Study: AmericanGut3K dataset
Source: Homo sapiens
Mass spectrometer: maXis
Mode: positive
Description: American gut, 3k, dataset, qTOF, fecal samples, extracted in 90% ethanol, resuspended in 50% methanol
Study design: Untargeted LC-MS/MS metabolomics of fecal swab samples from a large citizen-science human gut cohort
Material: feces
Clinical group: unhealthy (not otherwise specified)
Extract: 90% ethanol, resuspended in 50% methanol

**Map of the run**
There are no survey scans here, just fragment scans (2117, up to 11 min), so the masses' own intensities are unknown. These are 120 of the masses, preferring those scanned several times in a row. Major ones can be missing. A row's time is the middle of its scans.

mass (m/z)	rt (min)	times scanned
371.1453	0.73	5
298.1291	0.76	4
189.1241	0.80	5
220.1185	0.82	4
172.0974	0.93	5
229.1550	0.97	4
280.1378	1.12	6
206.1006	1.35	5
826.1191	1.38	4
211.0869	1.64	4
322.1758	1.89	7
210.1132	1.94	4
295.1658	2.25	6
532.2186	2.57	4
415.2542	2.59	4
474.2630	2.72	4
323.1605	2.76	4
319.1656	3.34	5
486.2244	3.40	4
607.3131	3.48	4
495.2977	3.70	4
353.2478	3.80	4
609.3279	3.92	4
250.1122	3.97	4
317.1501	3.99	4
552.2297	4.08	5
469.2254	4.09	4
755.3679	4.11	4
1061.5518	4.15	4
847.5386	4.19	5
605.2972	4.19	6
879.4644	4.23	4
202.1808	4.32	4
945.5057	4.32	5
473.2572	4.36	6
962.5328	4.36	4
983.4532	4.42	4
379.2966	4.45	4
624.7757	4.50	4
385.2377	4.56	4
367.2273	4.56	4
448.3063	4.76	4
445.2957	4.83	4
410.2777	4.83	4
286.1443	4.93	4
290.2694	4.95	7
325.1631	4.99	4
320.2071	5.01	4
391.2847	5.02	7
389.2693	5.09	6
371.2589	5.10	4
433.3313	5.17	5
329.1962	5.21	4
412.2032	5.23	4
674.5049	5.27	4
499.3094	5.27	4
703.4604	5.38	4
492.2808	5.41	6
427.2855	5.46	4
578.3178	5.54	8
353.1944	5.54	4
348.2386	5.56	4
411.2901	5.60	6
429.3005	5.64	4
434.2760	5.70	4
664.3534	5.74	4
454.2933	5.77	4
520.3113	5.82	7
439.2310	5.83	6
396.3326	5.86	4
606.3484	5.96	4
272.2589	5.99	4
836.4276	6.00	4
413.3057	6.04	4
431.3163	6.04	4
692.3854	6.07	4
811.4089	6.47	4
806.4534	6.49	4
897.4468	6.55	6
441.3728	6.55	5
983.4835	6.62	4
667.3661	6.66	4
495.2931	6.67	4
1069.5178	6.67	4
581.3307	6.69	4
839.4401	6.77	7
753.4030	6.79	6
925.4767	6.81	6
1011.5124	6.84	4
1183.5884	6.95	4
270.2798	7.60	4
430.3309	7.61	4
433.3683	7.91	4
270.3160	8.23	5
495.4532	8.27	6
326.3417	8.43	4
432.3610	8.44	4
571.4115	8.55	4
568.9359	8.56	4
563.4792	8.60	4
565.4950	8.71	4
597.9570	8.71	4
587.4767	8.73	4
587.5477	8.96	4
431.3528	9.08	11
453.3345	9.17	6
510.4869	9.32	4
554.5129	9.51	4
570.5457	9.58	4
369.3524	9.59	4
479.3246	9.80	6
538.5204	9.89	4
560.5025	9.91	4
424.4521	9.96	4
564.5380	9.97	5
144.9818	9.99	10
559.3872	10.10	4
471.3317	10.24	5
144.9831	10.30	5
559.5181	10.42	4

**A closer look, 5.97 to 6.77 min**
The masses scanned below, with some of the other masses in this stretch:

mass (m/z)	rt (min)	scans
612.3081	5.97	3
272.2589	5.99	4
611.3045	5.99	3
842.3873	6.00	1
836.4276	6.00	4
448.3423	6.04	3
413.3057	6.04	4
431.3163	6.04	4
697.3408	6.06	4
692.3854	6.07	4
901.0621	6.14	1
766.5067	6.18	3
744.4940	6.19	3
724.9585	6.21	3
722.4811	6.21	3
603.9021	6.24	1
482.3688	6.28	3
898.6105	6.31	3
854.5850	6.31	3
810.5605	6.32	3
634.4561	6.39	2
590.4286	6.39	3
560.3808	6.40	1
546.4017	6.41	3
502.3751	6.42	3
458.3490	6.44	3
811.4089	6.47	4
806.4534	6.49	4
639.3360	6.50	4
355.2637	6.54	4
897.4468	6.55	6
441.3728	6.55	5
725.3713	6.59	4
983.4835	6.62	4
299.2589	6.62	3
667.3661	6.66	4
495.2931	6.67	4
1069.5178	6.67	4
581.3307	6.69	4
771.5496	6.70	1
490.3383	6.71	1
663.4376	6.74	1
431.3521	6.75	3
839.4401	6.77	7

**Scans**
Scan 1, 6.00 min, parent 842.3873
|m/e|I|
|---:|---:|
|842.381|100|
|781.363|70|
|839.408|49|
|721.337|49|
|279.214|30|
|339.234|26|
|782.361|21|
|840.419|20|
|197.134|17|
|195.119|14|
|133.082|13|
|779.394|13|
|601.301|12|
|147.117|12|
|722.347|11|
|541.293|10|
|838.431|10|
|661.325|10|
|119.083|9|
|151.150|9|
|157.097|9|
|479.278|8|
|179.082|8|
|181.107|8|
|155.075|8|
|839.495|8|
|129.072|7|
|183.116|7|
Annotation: Best ion formula, uncertain: C41H54N8NaO10+. What was isolated is the M+1 isotope of that ion.

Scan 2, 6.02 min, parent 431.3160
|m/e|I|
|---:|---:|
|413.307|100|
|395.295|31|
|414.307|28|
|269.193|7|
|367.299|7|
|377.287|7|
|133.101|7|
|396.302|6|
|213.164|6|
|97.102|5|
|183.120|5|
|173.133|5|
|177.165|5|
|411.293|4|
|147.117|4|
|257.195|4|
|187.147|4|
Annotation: Composition C27H43O4+; not identified further.
Assigned peaks:
m/z 97.102 C7H13+
m/z 147.117 C11H15+
m/z 173.133 C13H17+
m/z 187.147 C14H19+
m/z 213.164 C16H21+
m/z 367.299 C26H39O+ loss of CH2O2 + H2O
m/z 395.295 C27H39O2+ loss of 2 H2O
m/z 413.307 C27H41O3+ loss of H2O

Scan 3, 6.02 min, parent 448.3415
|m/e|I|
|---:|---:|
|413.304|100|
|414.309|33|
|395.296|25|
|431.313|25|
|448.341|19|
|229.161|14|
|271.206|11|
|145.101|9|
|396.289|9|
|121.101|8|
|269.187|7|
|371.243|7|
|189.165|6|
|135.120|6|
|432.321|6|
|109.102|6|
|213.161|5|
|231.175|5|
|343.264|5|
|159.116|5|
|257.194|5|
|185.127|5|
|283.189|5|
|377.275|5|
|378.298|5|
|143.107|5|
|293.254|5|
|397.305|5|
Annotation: Best ion formula, uncertain: C27H46NO4+.
Assigned peaks:
m/z 109.102 C8H13+
m/z 121.101 C9H13+
m/z 143.107 C8H15O2+
m/z 145.101 C11H13+
m/z 159.116 C12H15+
m/z 231.175 C16H23O+
m/z 271.206 C19H27O+
m/z 283.189 C16H27O4+
m/z 343.264 C23H35O2+
m/z 378.298 C23H40NO3+ loss of C4H6O
m/z 395.296 C27H39O2+ loss of 2 H2O + NH3
m/z 396.289 C26H38NO2+
m/z 413.304 C27H41O3+ loss of H2O + NH3
m/z 431.313 C27H43O4+ loss of NH3
m/z 448.341 precursor

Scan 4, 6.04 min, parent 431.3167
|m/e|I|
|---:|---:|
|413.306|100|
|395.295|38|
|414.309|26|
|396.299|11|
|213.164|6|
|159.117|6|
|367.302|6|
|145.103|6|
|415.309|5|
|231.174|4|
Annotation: Composition C27H43O4+; not identified further.
Assigned peaks:
m/z 159.117 C12H15+
m/z 213.164 C16H21+
m/z 231.174 C16H23O+
m/z 395.295 C27H39O2+ loss of 2 H2O
m/z 413.306 C27H41O3+ loss of H2O

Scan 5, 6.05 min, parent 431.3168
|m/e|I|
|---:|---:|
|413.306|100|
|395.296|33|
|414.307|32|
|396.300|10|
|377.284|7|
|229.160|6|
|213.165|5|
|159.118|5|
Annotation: Composition C27H43O4+; not identified further. Likely class: Steroids and steroid derivatives.
Assigned peaks:
m/z 213.165 C16H21+
m/z 377.284 C27H37O+ loss of 3 H2O
m/z 413.306 C27H41O3+ loss of H2O

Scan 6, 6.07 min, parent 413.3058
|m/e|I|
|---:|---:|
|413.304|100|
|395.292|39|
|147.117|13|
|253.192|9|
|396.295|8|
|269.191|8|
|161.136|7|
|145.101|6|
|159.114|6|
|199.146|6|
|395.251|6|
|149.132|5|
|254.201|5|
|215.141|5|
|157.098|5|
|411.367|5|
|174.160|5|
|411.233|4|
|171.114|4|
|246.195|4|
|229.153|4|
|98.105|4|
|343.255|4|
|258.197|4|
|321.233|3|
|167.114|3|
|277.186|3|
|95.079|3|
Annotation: Composition C27H41O3+; not identified further. May be an in-source fragment.
Assigned peaks:
m/z 145.101 C11H13+
m/z 147.117 C11H15+
m/z 149.132 C11H17+
m/z 254.201 C19H26+•
m/z 269.191 C19H25O+
m/z 395.292 C27H39O2+ loss of H2O
m/z 413.304 precursor

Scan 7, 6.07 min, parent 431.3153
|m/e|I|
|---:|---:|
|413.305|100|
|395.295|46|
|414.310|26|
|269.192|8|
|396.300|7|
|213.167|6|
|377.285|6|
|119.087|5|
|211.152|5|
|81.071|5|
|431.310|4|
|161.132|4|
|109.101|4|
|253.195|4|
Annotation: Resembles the [M+H-H2O]+ spectrum of 12-Ketolithocholic acid (CC(CCC(=O)O)C1CCC2C3CCC4CC(O)CCC4(C)C3CC(=O)C12C, m/z 373.2737); the precursor differs by +C3H6O. Ion formula C27H43O4+. The formula is firmer than the structure.
Assigned peaks:
m/z 109.101 C8H13+
m/z 161.132 C12H17+
m/z 377.285 C27H37O+ loss of 3 H2O
m/z 395.295 C27H39O2+ loss of 2 H2O
m/z 413.305 C27H41O3+ loss of H2O
m/z 431.310 precursor

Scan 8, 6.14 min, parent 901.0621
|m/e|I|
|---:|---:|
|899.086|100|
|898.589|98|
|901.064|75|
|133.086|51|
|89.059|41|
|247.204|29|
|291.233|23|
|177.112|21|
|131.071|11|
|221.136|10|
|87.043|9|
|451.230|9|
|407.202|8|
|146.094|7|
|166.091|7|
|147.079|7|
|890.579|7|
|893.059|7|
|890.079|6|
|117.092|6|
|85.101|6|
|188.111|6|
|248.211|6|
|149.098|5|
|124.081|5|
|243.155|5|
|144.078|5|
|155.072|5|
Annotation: Small ions: 89.059 C4H9O2+, 87.043 C4H7O2+, 85.101 C6H13+. Commonly read as 89.059 (polyethylene glycol unit), though other structures fit.

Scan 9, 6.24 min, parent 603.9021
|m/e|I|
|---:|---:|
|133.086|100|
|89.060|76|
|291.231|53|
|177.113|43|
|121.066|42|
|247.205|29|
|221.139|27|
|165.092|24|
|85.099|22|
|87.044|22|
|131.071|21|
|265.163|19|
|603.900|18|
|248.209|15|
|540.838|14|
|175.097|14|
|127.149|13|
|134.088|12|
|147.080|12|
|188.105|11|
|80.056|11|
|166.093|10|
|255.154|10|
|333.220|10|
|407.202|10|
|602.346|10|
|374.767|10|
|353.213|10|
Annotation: Small ions: 89.060 C4H9O2+, 87.044 C4H7O2+. Commonly read as 89.060 (polyethylene glycol unit), though other structures fit.

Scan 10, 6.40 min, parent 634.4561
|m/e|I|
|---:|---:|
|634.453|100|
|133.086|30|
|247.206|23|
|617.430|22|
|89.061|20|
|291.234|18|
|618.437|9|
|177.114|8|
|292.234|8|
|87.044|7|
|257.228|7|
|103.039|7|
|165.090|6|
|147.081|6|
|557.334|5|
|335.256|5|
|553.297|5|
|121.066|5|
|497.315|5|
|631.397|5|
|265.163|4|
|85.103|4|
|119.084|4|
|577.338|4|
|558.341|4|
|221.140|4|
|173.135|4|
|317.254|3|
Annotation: Composition C33H64NO10+; not identified further.
Assigned peaks:
m/z 87.044 C4H7O2+
m/z 89.061 C4H9O2+
m/z 103.039 C4H7O3+
m/z 147.081 C10H11O+
m/z 165.090 C10H13O2+
m/z 177.114 C11H15NO+•
m/z 221.140 C13H19NO2+•
m/z 247.206 C17H27O+
m/z 265.163 C12H25O6+
m/z 335.256 C21H35O3+
m/z 634.453 precursor

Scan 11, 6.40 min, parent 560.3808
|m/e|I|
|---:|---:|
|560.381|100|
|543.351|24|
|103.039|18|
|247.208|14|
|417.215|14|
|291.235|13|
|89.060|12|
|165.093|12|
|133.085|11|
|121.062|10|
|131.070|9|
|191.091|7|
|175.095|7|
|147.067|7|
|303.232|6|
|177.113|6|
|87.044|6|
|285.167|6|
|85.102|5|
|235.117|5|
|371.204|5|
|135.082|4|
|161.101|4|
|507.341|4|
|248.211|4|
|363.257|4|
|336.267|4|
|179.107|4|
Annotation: Composition C29H54NO9+; not identified further.
Assigned peaks:
m/z 87.044 C4H7O2+
m/z 89.060 C4H9O2+
m/z 103.039 C4H7O3+
m/z 131.070 C6H11O3+
m/z 175.095 C8H15O4+
m/z 179.107 C11H15O2+
m/z 191.091 C8H15O5+
m/z 235.117 C10H19O6+
m/z 303.232 C20H31O2+
m/z 336.267 C21H36O3+•
m/z 371.204 C19H31O7+
m/z 543.351 C29H51O9+ loss of NH3
m/z 560.381 precursor

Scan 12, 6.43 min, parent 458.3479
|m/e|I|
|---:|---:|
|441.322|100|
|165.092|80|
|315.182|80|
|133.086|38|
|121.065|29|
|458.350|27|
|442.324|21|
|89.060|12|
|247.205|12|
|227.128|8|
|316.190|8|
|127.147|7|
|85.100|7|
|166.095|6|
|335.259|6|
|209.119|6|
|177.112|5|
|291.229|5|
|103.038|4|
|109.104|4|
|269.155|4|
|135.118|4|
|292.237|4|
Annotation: Likely formula C25H44O6 ([M+NH4]+, ion C25H48NO6+).
Assigned peaks:
m/z 85.100 C6H13+
m/z 103.038 C4H7O3+
m/z 121.065 C8H9O+
m/z 127.147 C9H19+
m/z 227.128 C12H19O4+
m/z 247.205 C17H27O+
m/z 441.322 C25H45O6+ loss of NH3
m/z 458.350 precursor
Structure candidates for C25H44O6 [M+NH4]+, most likely first:
CCCCCCC(C)(C)c1ccc(OCCOCCOCCOCCOCCO)cc1, p=0.50
CCCCCCCCCc1ccc(OCCOCCOCCOCCOCCO)cc1, p=0.06
CCC(C)CCC(CC)c1ccc(OCCOCCOCCOCCOCCO)cc1, p=0.04
CCCCCC(C)(CC)c1ccc(OCCOCCOCCOCCOCCO)cc1, p=0.04
not listed, p=0.36

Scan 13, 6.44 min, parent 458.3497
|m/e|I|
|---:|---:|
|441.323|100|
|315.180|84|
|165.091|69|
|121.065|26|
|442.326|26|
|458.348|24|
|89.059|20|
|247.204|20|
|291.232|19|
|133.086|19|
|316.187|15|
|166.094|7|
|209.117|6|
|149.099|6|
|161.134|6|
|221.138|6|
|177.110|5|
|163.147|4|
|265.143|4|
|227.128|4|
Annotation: Likely formula C25H44O6 ([M+NH4]+, ion C25H48NO6+). Likely class: Benzene and substituted derivatives.
Assigned peaks:
m/z 121.065 C8H9O+
m/z 163.147 C12H19+
m/z 165.091 C10H13O2+
m/z 209.117 C12H17O3+
m/z 227.128 C12H19O4+
m/z 247.204 C17H27O+
m/z 315.180 C16H27O6+
m/z 441.323 C25H45O6+ loss of NH3
m/z 458.348 precursor
Structure candidates for C25H44O6 [M+NH4]+, most likely first:
CCCCCCC(C)(C)c1ccc(OCCOCCOCCOCCOCCO)cc1, p=0.50
CCCCCCCCCc1ccc(OCCOCCOCCOCCOCCO)cc1, p=0.06
CCC(C)CCC(CC)c1ccc(OCCOCCOCCOCCOCCO)cc1, p=0.04
CCCCCC(C)(CC)c1ccc(OCCOCCOCCOCCOCCO)cc1, p=0.04
not listed, p=0.36

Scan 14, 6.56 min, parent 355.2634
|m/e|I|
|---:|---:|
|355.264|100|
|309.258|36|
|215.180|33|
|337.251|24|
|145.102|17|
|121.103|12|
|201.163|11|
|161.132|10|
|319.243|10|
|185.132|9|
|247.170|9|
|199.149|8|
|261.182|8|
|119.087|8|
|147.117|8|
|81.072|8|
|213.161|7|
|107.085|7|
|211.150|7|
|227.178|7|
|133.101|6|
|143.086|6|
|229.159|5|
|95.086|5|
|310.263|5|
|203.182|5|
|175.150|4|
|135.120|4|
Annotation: Composition C24H35O2+; not identified further. Likely class: Steroids and steroid derivatives.
Assigned peaks:
m/z 95.086 C7H11+
m/z 107.085 C8H11+
m/z 143.086 C11H11+
m/z 147.117 C11H15+
m/z 161.132 C12H17+
m/z 185.132 C14H17+
m/z 199.149 C15H19+
m/z 201.163 C15H21+
m/z 215.180 C16H23+
m/z 227.178 C17H23+
m/z 229.159 C16H21O+
m/z 247.170 C16H23O2+
m/z 309.258 C23H33+ loss of CH2O2
m/z 319.243 C24H31+ loss of 2 H2O
m/z 337.251 C24H33O+ loss of H2O
m/z 355.264 precursor

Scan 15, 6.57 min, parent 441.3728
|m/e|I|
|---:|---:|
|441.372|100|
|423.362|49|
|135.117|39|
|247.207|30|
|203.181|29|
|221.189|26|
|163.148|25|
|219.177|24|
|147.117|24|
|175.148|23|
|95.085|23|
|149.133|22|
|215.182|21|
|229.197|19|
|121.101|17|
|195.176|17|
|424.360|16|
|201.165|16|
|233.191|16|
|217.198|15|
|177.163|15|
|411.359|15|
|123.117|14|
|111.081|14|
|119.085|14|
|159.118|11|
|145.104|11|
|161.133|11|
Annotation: Composition C30H49O2+; not identified further.
Assigned peaks:
m/z 95.085 C7H11+
m/z 111.081 C7H11O+
m/z 119.085 C9H11+
m/z 121.101 C9H13+
m/z 123.117 C9H15+
m/z 135.117 C10H15+
m/z 147.117 C11H15+
m/z 149.133 C11H17+
m/z 161.133 C12H17+
m/z 163.148 C12H19+
m/z 175.148 C13H19+
m/z 177.163 C13H21+
m/z 221.189 C15H25O+
m/z 233.191 C16H25O+
m/z 411.359 C29H47O+ loss of CH2O
m/z 423.362 C30H47O+ loss of H2O
m/z 441.372 precursor

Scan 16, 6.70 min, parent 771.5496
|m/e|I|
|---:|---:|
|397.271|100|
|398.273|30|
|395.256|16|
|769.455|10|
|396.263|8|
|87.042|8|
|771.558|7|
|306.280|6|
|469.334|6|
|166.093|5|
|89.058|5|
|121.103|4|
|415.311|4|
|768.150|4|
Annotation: Best ion formula, uncertain: C48H76NaO6+. This ion alone may not settle the call.

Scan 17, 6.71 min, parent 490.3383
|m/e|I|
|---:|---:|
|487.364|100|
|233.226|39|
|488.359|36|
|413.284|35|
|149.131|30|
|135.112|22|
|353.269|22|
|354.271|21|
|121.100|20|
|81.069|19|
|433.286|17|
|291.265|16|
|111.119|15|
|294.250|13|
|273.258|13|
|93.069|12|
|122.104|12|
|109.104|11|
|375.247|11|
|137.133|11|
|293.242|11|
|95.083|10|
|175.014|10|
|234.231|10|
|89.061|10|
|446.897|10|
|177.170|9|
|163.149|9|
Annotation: Best ion formula, uncertain: C25H48NO8+. This scan alone may not settle the call. Much of the strong signal is not assigned to this ion.

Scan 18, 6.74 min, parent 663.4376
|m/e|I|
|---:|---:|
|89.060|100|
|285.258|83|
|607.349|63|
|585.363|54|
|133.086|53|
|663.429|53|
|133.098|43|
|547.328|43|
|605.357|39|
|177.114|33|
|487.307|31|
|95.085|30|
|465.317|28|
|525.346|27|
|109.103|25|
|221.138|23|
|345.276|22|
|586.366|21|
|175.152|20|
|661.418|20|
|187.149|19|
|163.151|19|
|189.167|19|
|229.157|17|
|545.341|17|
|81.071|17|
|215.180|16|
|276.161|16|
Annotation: Small ions: 95.085 C7H11+, 89.060 C4H9O2+. Commonly read as 89.060 (polyethylene glycol unit), though other structures fit.

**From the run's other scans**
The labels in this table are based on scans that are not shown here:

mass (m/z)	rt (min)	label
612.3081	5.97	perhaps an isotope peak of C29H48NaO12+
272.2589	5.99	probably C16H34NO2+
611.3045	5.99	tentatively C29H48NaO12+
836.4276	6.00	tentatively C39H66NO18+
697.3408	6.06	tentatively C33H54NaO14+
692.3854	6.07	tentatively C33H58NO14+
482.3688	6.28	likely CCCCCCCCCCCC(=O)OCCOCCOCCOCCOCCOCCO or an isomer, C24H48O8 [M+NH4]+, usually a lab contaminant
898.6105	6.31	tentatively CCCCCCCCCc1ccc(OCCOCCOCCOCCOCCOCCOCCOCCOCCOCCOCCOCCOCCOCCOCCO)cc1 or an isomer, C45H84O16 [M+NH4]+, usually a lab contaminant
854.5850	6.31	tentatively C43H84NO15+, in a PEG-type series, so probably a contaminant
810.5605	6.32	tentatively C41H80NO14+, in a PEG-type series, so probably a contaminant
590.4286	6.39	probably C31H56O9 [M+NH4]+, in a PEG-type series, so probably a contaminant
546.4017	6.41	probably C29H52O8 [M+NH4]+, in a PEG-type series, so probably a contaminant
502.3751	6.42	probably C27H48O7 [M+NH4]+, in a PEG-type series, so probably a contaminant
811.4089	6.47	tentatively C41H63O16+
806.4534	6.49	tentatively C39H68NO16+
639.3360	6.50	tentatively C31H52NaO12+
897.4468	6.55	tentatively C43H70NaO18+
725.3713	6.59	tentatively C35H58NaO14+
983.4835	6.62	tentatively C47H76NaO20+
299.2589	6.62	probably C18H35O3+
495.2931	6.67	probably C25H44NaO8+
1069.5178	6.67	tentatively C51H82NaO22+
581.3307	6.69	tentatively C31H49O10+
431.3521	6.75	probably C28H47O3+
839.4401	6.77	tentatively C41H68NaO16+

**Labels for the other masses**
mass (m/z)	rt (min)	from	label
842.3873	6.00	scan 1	perhaps an isotope peak of C41H54N8NaO10+
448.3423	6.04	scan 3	tentatively C27H46NO4+
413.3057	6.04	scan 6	C27H41O3+
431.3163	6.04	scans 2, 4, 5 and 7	C27H43O4+
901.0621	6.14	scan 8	unassigned
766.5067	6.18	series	probably an ethoxylated polymer, one of a series 44.026 Da apart in neutral mass
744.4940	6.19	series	probably an ethoxylated polymer, one of a series 44.026 Da apart in neutral mass
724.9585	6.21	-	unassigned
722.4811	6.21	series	probably an ethoxylated polymer, one of a series 44.026 Da apart in neutral mass
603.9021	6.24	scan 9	unassigned
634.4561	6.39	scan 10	C33H64NO10+, in a PEG-type series, so probably a contaminant
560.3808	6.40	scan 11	C29H54NO9+
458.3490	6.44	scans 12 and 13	probably C25H44O6 [M+NH4]+, in a PEG-type series, so probably a contaminant
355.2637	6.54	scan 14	C24H35O2+
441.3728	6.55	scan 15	C30H49O2+
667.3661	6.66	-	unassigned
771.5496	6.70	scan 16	tentatively C48H76NaO6+
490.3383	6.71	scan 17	tentatively C25H48NO8+ (the spectrum may be mixed)
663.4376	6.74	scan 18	unassigned